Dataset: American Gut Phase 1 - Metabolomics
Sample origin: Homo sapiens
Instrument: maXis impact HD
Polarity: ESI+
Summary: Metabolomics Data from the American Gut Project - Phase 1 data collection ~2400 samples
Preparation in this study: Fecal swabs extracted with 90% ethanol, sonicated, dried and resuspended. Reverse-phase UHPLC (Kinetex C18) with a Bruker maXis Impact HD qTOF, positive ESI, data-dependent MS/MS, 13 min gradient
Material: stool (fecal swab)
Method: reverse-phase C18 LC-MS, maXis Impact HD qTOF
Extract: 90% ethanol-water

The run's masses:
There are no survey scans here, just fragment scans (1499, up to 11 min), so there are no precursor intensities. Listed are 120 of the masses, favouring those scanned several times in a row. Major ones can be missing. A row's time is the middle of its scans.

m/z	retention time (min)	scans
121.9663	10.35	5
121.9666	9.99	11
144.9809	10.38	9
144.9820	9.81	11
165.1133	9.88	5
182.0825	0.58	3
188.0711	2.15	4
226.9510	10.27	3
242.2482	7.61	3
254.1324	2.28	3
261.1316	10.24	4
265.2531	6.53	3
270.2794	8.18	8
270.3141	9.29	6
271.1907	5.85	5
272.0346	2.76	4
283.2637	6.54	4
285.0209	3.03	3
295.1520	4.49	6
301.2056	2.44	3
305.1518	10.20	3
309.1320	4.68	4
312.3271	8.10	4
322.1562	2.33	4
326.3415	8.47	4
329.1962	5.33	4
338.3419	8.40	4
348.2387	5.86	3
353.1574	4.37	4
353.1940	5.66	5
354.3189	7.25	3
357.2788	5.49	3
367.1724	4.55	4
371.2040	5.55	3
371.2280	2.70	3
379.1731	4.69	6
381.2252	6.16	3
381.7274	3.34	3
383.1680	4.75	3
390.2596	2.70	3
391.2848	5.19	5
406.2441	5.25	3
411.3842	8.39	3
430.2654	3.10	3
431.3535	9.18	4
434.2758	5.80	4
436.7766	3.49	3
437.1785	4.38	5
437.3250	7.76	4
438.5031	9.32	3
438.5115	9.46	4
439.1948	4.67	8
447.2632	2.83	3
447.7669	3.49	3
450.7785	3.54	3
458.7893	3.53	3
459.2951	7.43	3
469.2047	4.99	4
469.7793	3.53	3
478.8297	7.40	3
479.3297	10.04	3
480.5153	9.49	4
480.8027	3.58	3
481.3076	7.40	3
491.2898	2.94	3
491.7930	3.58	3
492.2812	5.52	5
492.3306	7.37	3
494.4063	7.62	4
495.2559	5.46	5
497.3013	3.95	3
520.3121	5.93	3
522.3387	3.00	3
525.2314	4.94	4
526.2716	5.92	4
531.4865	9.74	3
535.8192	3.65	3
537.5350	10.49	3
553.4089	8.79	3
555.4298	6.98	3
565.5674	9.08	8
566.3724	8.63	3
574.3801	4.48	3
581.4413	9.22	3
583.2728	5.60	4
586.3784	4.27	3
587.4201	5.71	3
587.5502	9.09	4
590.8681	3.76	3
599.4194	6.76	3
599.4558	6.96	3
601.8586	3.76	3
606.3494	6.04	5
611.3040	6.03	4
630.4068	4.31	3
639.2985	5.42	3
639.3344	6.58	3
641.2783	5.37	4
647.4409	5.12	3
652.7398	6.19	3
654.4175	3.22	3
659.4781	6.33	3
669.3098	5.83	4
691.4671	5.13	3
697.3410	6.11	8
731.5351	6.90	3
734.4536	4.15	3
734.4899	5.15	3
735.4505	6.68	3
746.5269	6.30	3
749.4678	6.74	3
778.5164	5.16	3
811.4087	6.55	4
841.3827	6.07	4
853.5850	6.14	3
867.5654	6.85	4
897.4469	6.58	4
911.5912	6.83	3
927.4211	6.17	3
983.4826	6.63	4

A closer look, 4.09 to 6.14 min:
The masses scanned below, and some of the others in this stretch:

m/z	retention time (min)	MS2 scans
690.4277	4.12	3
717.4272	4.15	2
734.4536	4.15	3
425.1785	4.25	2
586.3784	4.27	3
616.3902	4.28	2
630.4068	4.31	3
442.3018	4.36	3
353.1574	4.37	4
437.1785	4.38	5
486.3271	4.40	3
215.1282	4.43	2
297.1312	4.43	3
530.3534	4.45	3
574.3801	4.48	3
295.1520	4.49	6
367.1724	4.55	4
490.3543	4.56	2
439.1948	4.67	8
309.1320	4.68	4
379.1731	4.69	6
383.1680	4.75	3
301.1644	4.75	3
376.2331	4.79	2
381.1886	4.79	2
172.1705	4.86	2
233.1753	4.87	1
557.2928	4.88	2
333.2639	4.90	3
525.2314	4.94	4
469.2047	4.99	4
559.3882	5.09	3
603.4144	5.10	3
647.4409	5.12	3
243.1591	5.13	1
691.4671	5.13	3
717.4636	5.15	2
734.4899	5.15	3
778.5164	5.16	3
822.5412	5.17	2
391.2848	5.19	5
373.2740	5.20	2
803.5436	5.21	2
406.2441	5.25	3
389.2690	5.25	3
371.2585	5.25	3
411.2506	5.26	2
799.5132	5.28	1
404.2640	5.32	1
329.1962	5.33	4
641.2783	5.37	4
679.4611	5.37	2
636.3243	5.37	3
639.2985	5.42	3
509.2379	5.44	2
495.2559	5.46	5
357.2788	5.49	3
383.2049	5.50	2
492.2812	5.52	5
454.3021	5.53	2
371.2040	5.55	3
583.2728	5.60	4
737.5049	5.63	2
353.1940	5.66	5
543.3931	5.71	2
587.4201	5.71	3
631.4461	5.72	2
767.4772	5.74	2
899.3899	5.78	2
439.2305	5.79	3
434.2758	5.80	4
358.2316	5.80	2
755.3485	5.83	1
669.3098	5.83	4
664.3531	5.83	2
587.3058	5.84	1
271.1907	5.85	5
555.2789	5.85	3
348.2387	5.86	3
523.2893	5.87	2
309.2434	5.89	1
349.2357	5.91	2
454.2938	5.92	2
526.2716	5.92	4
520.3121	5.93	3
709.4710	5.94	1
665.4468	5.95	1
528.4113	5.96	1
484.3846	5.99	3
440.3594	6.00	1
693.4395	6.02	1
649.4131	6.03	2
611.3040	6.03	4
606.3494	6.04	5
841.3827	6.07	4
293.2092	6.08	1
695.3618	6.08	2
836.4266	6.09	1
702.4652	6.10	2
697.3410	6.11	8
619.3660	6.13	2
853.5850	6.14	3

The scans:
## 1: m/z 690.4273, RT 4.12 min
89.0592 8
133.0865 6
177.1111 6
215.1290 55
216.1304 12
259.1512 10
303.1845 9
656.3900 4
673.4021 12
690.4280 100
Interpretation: Composition C31H64NO15+; not identified further. (p = 0.95).
Peaks: 89.0592: C4H9O2+ | 177.1111: C8H17O4+ | 215.1290: C14H17NO+• | 673.4021: C31H61O15+ loss of NH3 | 690.4280: C31H64NO15+ (precursor)

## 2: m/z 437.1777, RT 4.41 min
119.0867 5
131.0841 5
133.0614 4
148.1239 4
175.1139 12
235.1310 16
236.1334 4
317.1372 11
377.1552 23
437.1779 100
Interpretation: Composition C20H30NaO9+; not identified further. (p = 0.93).
Peaks: 133.0614: C7H10NaO+ | 148.1239: C11H16+• | 377.1552: C18H26NaO7+ loss of C2H4O2 | 437.1779: C20H30NaO9+ (precursor)

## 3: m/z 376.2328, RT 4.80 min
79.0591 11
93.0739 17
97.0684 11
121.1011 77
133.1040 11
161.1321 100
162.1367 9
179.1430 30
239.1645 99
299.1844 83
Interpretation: Likely formula C18H30O7 ([M+NH4]+, ion C18H34NO7+). (p = 0.94).
Peaks: 121.1011: C9H13+ | 161.1321: C12H17+ | 179.1430: C12H19O+ loss of C6H15NO6 | 239.1645: C14H23O3+ loss of C4H11NO4 | 299.1844: C16H27O5+ loss of C2H7NO2

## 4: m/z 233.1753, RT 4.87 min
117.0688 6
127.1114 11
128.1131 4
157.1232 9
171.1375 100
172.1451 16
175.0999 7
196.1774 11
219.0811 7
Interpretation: Likely formula C12H24O4 ([M+H]+, ion C12H25O4+). (p = 0.96). Class: Fatty Acyls.
Chance of each structure for C12H24O4 [M+H]+: 2-(2-hydroxyethoxy)ethyl octanoate, CCCCCCCC(=O)OCCOCCO, p=25% | 2-(2-hydroxyethoxy)ethyl 2-ethylhexanoate, CCCCC(CC)C(=O)OCCOCCO, p=10% | CCCC(CCC)C(=O)OCCOCCO (in silico), p=4% | not listed, p=61%
Peaks: 117.0688: C9H9+ | 127.1114: C8H15O+ loss of C4H10O3 | 171.1375: C10H19O2+ loss of C2H6O2

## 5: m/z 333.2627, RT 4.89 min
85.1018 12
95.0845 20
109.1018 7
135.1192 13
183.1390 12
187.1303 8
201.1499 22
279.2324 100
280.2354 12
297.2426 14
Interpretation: Likely formula C18H36O5 ([M+H]+, ion C18H37O5+). (p = 0.96). Class: Fatty Acyls.
Chance of each structure for C18H36O5 [M+H]+: 10,11,12-trihydroxyoctadecanoic acid, CCCCCCC(O)C(O)C(O)CCCCCCCCC(=O)O, p=9% | 9,11,12-trihydroxyoctadecanoic acid, CCCCCCC(O)C(O)CC(O)CCCCCCCC(=O)O, p=4% | 9,10,12-trihydroxyoctadecanoic acid, CCCCCCC(O)CC(O)C(O)CCCCCCCC(=O)O, p=4% | Isophloionolic acid, O=C(O)CCCCCCCC(O)C(O)CCCCCCCCO, p=3% | not listed, p=80%
Peaks: 85.1018: C6H13+ | 95.0845: C7H11+ | 109.1018: C8H13+ | 279.2324: C18H31O2+ loss of 3 H2O | 297.2426: C18H33O3+ loss of 2 H2O

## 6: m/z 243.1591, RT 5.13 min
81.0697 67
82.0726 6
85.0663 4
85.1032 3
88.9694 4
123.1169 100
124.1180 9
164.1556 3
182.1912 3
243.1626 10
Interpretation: Likely formula C13H22O4 ([M+H]+, ion C13H23O4+). (p = 0.93).
Peaks: 81.0697: C6H9+ loss of C7H14O4 | 123.1169: C9H15+ loss of C4H8O4

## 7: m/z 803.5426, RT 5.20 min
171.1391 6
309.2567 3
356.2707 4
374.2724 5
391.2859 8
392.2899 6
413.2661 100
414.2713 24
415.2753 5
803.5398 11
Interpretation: Composition C48H76NaO8+; not identified further. (p = 1.00).
Peaks: 391.2859: C24H39O4+ | 803.5398: C48H76NaO8+ (precursor)

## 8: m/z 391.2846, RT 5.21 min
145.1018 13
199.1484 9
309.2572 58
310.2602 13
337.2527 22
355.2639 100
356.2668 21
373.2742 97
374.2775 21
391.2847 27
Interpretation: C24H38O4, seen as [M+H]+. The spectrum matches 12-Ketolithocholic acid, CC(CCC(=O)O)C1CCC2C3CCC4CC(O)CCC4(C)C3CC(=O)C12C (MSI level 2).
Peaks: 145.1018: C11H13+ | 199.1484: C15H19+ loss of C9H20O4 | 309.2572: C23H33+ | 337.2527: C24H33O+ loss of 3 H2O | 355.2639: C24H35O2+ loss of 2 H2O | 373.2742: C24H37O3+ loss of H2O | 391.2847: C24H39O4+ (precursor)

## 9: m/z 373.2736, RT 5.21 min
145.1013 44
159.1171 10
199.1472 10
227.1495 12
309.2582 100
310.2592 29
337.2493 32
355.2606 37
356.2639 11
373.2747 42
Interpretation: Elutes with scan 8, and the two masses fit one molecule, C24H38O4, as [M+H]+ there and [M+H-H2O]+ here. That would make the ion C24H37O3+.
Peaks: 145.1013: C11H13+ | 159.1171: C12H15+ | 199.1472: C15H19+ loss of C9H18O3 | 309.2582: C23H33+ loss of CH2O2 + H2O | 355.2606: C24H35O2+ loss of H2O | 373.2747: C24H37O3+ (precursor)

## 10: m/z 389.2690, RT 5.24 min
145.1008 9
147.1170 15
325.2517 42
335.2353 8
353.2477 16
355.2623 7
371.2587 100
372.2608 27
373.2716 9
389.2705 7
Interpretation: Composition C24H37O4+; not identified further. (p = 1.00).
Peaks: 145.1008: C11H13+ | 147.1170: C11H15+ | 325.2517: C23H33O+ loss of CH2O2 + H2O | 335.2353: C24H31O+ loss of 3 H2O | 353.2477: C24H33O2+ loss of 2 H2O | 371.2587: C24H35O3+ loss of H2O | 389.2705: C24H37O4+ (precursor)

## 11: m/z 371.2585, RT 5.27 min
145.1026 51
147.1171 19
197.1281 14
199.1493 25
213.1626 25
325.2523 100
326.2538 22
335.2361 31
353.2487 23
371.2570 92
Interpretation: Composition C24H35O3+; not identified further. (p = 1.00).
Peaks: 147.1171: C11H15+ | 213.1626: C16H21+ loss of C8H14O3 | 325.2523: C23H33O+ loss of CH2O2 | 335.2361: C24H31O+ loss of 2 H2O | 353.2487: C24H33O2+ loss of H2O | 371.2570: C24H35O3+ (precursor)

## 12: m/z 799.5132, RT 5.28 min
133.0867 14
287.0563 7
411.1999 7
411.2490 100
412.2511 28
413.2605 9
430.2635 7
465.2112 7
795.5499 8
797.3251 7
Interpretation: Composition C48H72NaO8+; not identified further. (p = 0.96).
Peaks: 411.2490: C24H36NaO4+

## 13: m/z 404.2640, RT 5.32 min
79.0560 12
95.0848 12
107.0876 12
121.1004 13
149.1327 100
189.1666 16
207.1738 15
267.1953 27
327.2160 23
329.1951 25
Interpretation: Likely formula C20H34O7 ([M+NH4]+, ion C20H38NO7+). (p = 0.93).
Peaks: 95.0848: C7H11+ | 121.1004: C9H13+ | 149.1327: C11H17+ | 207.1738: C14H23O+ loss of C6H15NO6 | 267.1953: C16H27O3+ loss of C4H11NO4 | 327.2160: C18H31O5+ loss of C2H7NO2 | 329.1951: C17H29O6+ loss of C3H9NO

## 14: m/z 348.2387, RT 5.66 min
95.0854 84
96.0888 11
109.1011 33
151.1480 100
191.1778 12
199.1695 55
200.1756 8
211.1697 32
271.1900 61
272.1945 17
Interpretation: Likely formula C17H30O6 ([M+NH4]+, ion C17H34NO6+). (p = 0.97).
Chance of each structure for C17H30O6 [M+NH4]+: CCCCCCCCC(OC(C)=O)C(COC(C)=O)OC(C)=O (in silico), p=15% | 2,2-bis(acetyloxymethyl)nonyl acetate, CCCCCCCC(COC(C)=O)(COC(C)=O)COC(C)=O, p=9% | (3,7-diacetyloxy-2,8-dimethylnonan-5-yl) acetate, CC(=O)OC(CC(OC(C)=O)C(C)C)CC(OC(C)=O)C(C)C, p=5% | not listed, p=71%
Peaks: 95.0854: C7H11+ | 109.1011: C8H13+ | 151.1480: C11H19+ loss of C6H15NO6 | 199.1695: C12H23O2+ loss of C5H11NO4 | 211.1697: C13H23O2+ loss of C4H11NO4 | 271.1900: C15H27O4+ loss of C2H7NO2

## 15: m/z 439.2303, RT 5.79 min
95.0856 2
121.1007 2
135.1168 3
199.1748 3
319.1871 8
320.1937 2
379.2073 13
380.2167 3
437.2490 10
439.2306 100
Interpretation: Likely formula C21H36O8 ([M+Na]+, ion C21H36NaO8+). (p = 0.97).
Peaks: 95.0856: C7H11+ | 121.1007: C9H13+ | 135.1168: C10H15+ | 319.1871: C17H28NaO4+ loss of C4H8O4 | 379.2073: C19H32NaO6+ loss of C2H4O2 | 439.2306: C21H36NaO8+ (precursor)

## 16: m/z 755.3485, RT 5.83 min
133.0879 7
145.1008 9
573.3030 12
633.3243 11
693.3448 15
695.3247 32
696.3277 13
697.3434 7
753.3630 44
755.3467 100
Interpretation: Losses from the precursor: C2H4O2 to 695.3247. Fragments with one fitting formula: 145.1008 C11H13+.

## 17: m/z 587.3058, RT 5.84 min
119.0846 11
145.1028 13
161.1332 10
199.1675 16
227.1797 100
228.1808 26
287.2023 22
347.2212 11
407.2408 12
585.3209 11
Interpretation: Ion formula probably C29H47O12+. A better scan would help confirm this. (p = 0.78).
Peaks: 119.0846: C9H11+ | 161.1332: C12H17+ | 227.1797: C17H23+ | 347.2212: C21H31O4+ | 407.2408: C23H35O6+ loss of C6H12O6

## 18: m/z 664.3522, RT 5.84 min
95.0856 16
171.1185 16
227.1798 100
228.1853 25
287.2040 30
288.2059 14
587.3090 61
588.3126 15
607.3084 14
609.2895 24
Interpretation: Ion formula probably C31H54NO14+. This ion alone may not settle the call.

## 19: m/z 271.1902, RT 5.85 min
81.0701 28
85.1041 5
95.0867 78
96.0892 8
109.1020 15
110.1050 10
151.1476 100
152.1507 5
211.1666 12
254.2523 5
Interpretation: Ion formula probably C15H27O4+. A better scan would help confirm this. (p = 0.89).
Peaks: 81.0701: C6H9+ loss of C9H18O4 | 151.1476: C11H19+ loss of C4H8O4

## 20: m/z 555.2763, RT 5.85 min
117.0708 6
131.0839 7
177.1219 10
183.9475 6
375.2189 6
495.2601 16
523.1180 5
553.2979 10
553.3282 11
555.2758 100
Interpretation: Unknown.

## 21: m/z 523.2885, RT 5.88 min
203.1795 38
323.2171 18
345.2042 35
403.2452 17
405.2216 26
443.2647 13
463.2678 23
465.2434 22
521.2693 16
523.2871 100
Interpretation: Likely formula C26H44O9 ([M+Na]+, ion C26H44NaO9+). (p = 0.81).
Peaks: 203.1795: C15H23+ | 323.2171: C17H32NaO4+ | 345.2042: C19H30NaO4+ loss of C7H14O5 | 405.2216: C21H34NaO6+ loss of C5H10O3 | 443.2647: C23H39O8+ loss of C3H5NaO | 465.2434: C23H38NaO8+ loss of C3H6O | 523.2871: C26H44NaO9+ (precursor)

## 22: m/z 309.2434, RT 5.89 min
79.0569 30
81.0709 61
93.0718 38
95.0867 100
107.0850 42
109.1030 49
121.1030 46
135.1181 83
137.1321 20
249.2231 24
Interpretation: Composition C19H33O3+; not identified further. A better scan would help confirm this.

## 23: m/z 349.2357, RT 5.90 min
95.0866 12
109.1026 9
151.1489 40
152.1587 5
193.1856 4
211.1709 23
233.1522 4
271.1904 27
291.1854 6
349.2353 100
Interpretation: Ion formula probably C21H33O4+. A better scan would help confirm this.

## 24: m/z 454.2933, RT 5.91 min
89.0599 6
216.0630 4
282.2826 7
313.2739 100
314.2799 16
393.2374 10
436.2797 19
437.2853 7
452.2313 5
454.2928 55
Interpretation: Lipid: LPE 16:0 (C21H44NO7P, [M+H]+).
Peaks: 89.0599: C4H9O2+ | 313.2739: C19H37O3+ loss of C2H8NO4P | 393.2374: C19H38O6P+ loss of C2H7NO | 436.2797: C21H43NO6P+ loss of H2O | 454.2928: C21H45NO7P+ (precursor)

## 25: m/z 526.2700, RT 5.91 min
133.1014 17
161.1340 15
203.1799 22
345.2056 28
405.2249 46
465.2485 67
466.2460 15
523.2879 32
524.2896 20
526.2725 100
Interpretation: Losses from the precursor: C2H4O2 to 466.2460.

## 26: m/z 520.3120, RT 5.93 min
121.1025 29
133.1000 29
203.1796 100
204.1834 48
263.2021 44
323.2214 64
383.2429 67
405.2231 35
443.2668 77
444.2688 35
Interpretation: Ion formula probably C25H46NO10+. A better scan would help confirm this.

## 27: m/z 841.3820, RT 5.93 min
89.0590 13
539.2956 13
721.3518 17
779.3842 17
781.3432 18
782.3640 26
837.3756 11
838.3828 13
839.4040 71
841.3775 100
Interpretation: Ion formula probably C39H62NaO18+. This ion alone may not settle the call.

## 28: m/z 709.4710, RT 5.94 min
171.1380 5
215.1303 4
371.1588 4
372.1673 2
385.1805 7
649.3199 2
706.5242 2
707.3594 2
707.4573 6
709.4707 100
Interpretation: Ion formula probably C34H70NaO13+. This ion alone may not settle the call.

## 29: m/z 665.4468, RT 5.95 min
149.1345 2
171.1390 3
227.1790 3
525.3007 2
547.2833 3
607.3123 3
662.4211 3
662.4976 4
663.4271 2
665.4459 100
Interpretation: Ion formula probably C32H66NaO12+. This ion alone may not settle the call.

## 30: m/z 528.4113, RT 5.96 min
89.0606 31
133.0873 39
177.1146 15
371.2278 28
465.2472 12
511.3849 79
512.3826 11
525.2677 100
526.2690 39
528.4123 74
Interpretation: Ion formula probably C26H58NO9+. A better scan would help confirm this.

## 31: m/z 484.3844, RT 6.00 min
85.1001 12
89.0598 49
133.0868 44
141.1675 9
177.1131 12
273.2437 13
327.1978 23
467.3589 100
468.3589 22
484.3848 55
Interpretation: Ion formula probably C24H54NO8+. A better scan would help confirm this. (p = 0.73).
Chance of each structure for C24H50O8 [M+NH4]+: CCCCCCCCCCOCCOCCOCCOCCOCCOCCOCCO, p=30% | CCCCCCC(CCC)OCCOCCOCCOCCOCCOCCOCCO, p=3% | not listed, p=67%
Peaks: 85.1001: C6H13+ | 89.0598: C4H9O2+ | 467.3589: C24H51O8+ loss of NH3 | 484.3848: C24H54NO8+ (precursor)

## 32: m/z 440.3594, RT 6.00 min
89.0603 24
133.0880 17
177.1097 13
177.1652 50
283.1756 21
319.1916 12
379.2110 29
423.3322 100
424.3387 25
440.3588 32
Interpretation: Ion formula probably C22H50NO7+. A better scan would help confirm this. (p = 0.73).
Chance of each structure for C22H46O7 [M+NH4]+: CCCCCCCCCCOCCOCCOCCOCCOCCOCCO, p=27% | not listed, p=73%
Peaks: 89.0603: C4H9O2+ | 283.1756: C12H27O7+ loss of C10H23N | 423.3322: C22H47O7+ loss of NH3 | 440.3588: C22H50NO7+ (precursor)

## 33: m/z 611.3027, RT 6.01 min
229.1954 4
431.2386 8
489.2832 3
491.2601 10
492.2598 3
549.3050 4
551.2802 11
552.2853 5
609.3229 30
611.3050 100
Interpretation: Likely formula C29H48O12 ([M+Na]+, ion C29H48NaO12+). A better scan would help confirm this. (p = 0.79).
Peaks: 229.1954: C17H25+ | 431.2386: C23H36NaO6+ loss of C6H12O6 | 549.3050: C28H46NaO9+ loss of CH2O3 | 551.2802: C27H44NaO10+ loss of C2H4O2 | 611.3050: C29H48NaO12+ (precursor)

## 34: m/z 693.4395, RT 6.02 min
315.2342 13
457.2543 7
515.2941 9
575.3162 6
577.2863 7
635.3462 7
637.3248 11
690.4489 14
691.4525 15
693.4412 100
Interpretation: Ion formula probably C30H65N2O15+. This ion alone may not settle the call.

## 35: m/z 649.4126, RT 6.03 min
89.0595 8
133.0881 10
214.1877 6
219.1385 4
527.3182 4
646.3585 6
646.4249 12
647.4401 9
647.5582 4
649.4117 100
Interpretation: Fragments with one fitting formula: 89.0595 C4H9O2+. Commonly read as 89.0595 (polyethylene glycol unit), though other structures fit.

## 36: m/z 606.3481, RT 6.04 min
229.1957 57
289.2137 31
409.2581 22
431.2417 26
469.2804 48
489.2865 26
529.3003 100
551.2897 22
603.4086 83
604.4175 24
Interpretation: Comes out with scan 33, and together they fit one molecule, C29H48O12, as [M+Na]+ there and [M+NH4]+ here. So this ion is probably C29H52NO12+.
Peaks: 229.1957: C17H25+ | 409.2581: C23H37O6+ loss of C6H15NO6 | 469.2804: C25H41O8+ loss of C4H11NO4 | 529.3003: C27H45O10+ loss of C2H7NO2 | 551.2897: C25H45NO12+•

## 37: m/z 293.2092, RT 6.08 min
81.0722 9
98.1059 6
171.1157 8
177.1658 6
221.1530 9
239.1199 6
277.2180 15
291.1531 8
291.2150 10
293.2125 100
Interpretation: Ion formula probably C18H29O3+. A better scan would help confirm this.

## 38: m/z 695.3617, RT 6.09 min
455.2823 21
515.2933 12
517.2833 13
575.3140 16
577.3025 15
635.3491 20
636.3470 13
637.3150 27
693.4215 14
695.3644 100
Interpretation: Ion formula probably C34H56NaO13+. A better scan would help confirm this. (p = 0.80).
Peaks: 455.2823: C21H43O10+ | 517.2833: C22H45O13+ loss of C12H11Na | 577.3025: C31H45O10+ | 637.3150: C31H50NaO12+ loss of C3H6O | 695.3644: C34H56NaO13+ (precursor)

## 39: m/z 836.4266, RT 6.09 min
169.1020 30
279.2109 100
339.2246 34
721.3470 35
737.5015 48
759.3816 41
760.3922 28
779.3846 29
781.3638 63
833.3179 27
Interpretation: Ion formula probably C39H66NO18+. A better scan would help confirm this.

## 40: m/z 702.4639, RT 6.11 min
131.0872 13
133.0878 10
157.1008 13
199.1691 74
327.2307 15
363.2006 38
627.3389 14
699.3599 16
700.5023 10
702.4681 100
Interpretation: Fragments with one fitting formula: 157.1008 C12H13+.

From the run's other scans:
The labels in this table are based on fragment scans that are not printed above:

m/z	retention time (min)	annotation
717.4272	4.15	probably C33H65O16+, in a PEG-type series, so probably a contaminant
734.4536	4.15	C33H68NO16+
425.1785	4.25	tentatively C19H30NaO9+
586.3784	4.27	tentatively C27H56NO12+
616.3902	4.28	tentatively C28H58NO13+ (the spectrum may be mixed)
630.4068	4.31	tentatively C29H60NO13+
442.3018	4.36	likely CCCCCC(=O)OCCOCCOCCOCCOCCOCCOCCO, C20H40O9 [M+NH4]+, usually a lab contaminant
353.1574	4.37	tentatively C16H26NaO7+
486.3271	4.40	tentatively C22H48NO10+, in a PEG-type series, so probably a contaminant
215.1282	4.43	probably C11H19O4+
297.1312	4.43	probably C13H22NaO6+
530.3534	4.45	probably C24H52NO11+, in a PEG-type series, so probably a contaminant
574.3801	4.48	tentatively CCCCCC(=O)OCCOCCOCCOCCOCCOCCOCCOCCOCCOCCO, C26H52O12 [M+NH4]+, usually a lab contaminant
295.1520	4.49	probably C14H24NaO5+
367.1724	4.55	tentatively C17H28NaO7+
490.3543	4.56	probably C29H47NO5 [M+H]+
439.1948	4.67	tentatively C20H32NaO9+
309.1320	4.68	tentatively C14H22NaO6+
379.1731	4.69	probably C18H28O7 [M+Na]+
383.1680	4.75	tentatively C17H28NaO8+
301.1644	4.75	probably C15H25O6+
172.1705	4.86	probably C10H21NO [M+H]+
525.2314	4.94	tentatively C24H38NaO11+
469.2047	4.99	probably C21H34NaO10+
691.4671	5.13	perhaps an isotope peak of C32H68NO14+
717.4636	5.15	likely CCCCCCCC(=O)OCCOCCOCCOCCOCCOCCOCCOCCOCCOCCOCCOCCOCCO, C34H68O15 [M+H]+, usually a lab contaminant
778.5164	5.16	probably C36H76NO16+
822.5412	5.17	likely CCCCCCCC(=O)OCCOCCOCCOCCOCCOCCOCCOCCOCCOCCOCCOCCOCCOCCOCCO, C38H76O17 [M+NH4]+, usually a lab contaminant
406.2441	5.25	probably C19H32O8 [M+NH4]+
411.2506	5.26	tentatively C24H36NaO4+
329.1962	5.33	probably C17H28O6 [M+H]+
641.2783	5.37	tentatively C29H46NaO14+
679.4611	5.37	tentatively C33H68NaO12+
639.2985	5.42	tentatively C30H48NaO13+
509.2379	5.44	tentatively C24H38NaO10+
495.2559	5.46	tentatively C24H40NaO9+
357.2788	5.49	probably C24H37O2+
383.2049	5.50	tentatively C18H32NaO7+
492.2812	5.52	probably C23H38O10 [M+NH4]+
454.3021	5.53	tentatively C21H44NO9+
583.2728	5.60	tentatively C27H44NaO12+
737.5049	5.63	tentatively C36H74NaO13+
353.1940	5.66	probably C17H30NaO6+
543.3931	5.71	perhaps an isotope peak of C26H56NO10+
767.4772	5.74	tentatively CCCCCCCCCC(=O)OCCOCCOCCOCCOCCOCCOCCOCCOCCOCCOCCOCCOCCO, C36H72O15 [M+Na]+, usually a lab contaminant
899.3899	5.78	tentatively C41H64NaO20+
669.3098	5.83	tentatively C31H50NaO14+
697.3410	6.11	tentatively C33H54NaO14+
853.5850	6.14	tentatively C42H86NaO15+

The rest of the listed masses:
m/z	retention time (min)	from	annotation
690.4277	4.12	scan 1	C31H64NO15+
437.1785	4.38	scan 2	C20H30NaO9+
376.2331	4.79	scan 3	probably C18H30O7 [M+NH4]+
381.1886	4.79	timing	probably [M+Na]+ of the molecule that gives 376.2331 (C18H30O7)
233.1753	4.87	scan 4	probably C12H24O4 [M+H]+
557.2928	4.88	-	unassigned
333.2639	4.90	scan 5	probably C18H36O5 [M+H]+
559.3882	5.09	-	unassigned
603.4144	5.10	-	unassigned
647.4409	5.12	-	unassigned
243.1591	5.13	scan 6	probably C13H22O4 [M+H]+
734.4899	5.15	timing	probably [M+NH4]+ of the molecule that gives 717.4636 (C34H68O15), usually a lab contaminant
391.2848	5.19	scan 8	putatively 12-Ketolithocholic acid, C24H38O4 [M+H]+
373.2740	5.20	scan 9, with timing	probably [M+H-H2O]+ of the molecule that gives 391.2848 (putatively 12-Ketolithocholic acid)
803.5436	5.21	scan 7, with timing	probably [2M+Na]+ of the molecule that gives 391.2848 (putatively 12-Ketolithocholic acid)
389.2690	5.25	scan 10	C24H37O4+
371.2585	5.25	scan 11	C24H35O3+
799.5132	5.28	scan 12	C48H72NaO8+
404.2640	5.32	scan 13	probably C20H34O7 [M+NH4]+
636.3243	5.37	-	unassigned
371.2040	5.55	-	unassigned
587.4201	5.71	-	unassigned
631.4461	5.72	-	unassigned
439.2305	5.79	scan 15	probably C21H36O8 [M+Na]+
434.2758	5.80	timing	probably [M+NH4]+ of the molecule that gives 439.2305 (C21H36O8)
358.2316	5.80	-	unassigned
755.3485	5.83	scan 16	unassigned
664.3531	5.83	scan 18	tentatively C31H54NO14+
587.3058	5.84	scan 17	tentatively C29H47O12+
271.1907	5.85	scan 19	tentatively C15H27O4+
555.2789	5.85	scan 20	unassigned
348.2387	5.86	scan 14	probably C17H30O6 [M+NH4]+
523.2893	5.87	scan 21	probably C26H44O9 [M+Na]+
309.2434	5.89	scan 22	probably C19H33O3+
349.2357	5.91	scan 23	tentatively C21H33O4+
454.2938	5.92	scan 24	LPE 16:0, C21H44NO7P [M+H]+
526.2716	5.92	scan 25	unassigned
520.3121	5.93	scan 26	tentatively C25H46NO10+
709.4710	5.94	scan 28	tentatively C34H70NaO13+
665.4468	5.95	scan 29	tentatively C32H66NaO12+
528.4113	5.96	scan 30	tentatively C26H58NO9+
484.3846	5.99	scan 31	tentatively C24H54NO8+
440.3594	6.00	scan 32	tentatively C22H50NO7+
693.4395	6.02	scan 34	tentatively C30H65N2O15+
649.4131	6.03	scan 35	unassigned
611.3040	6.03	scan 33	probably C29H48O12 [M+Na]+
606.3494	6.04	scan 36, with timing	probably [M+NH4]+ of the molecule that gives 611.3040 (C29H48O12)
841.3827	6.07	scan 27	tentatively C39H62NaO18+
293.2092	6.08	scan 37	tentatively C18H29O3+
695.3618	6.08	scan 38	tentatively C34H56NaO13+
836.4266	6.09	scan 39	tentatively C39H66NO18+
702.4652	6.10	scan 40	unassigned
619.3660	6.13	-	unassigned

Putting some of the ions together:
- At 4.79 min, 2 masses probably come from one molecule, C18H30O7: 376.2331 [M+NH4]+ and 381.1886 [M+Na]+.
- At 5.15 min, 2 masses probably come from one molecule, likely CCCCCCCC(=O)OCCOCCOCCOCCOCCOCCOCCOCCOCCOCCOCCOCCOCCO (C34H68O15), usually a lab contaminant: 717.4636 [M+H]+ and 734.4899 [M+NH4]+.
- At 5.19 min, 3 masses probably come from one molecule, putatively 12-Ketolithocholic acid (C24H38O4): 391.2848 [M+H]+, 373.2740 [M+H-H2O]+ and 803.5436 [2M+Na]+.
- At 5.79 min, 2 masses probably come from one molecule, C21H36O8: 439.2305 [M+Na]+ and 434.2758 [M+NH4]+.
- At 6.03 min, 2 masses probably come from one molecule, C29H48O12: 611.3040 [M+Na]+ and 606.3494 [M+NH4]+.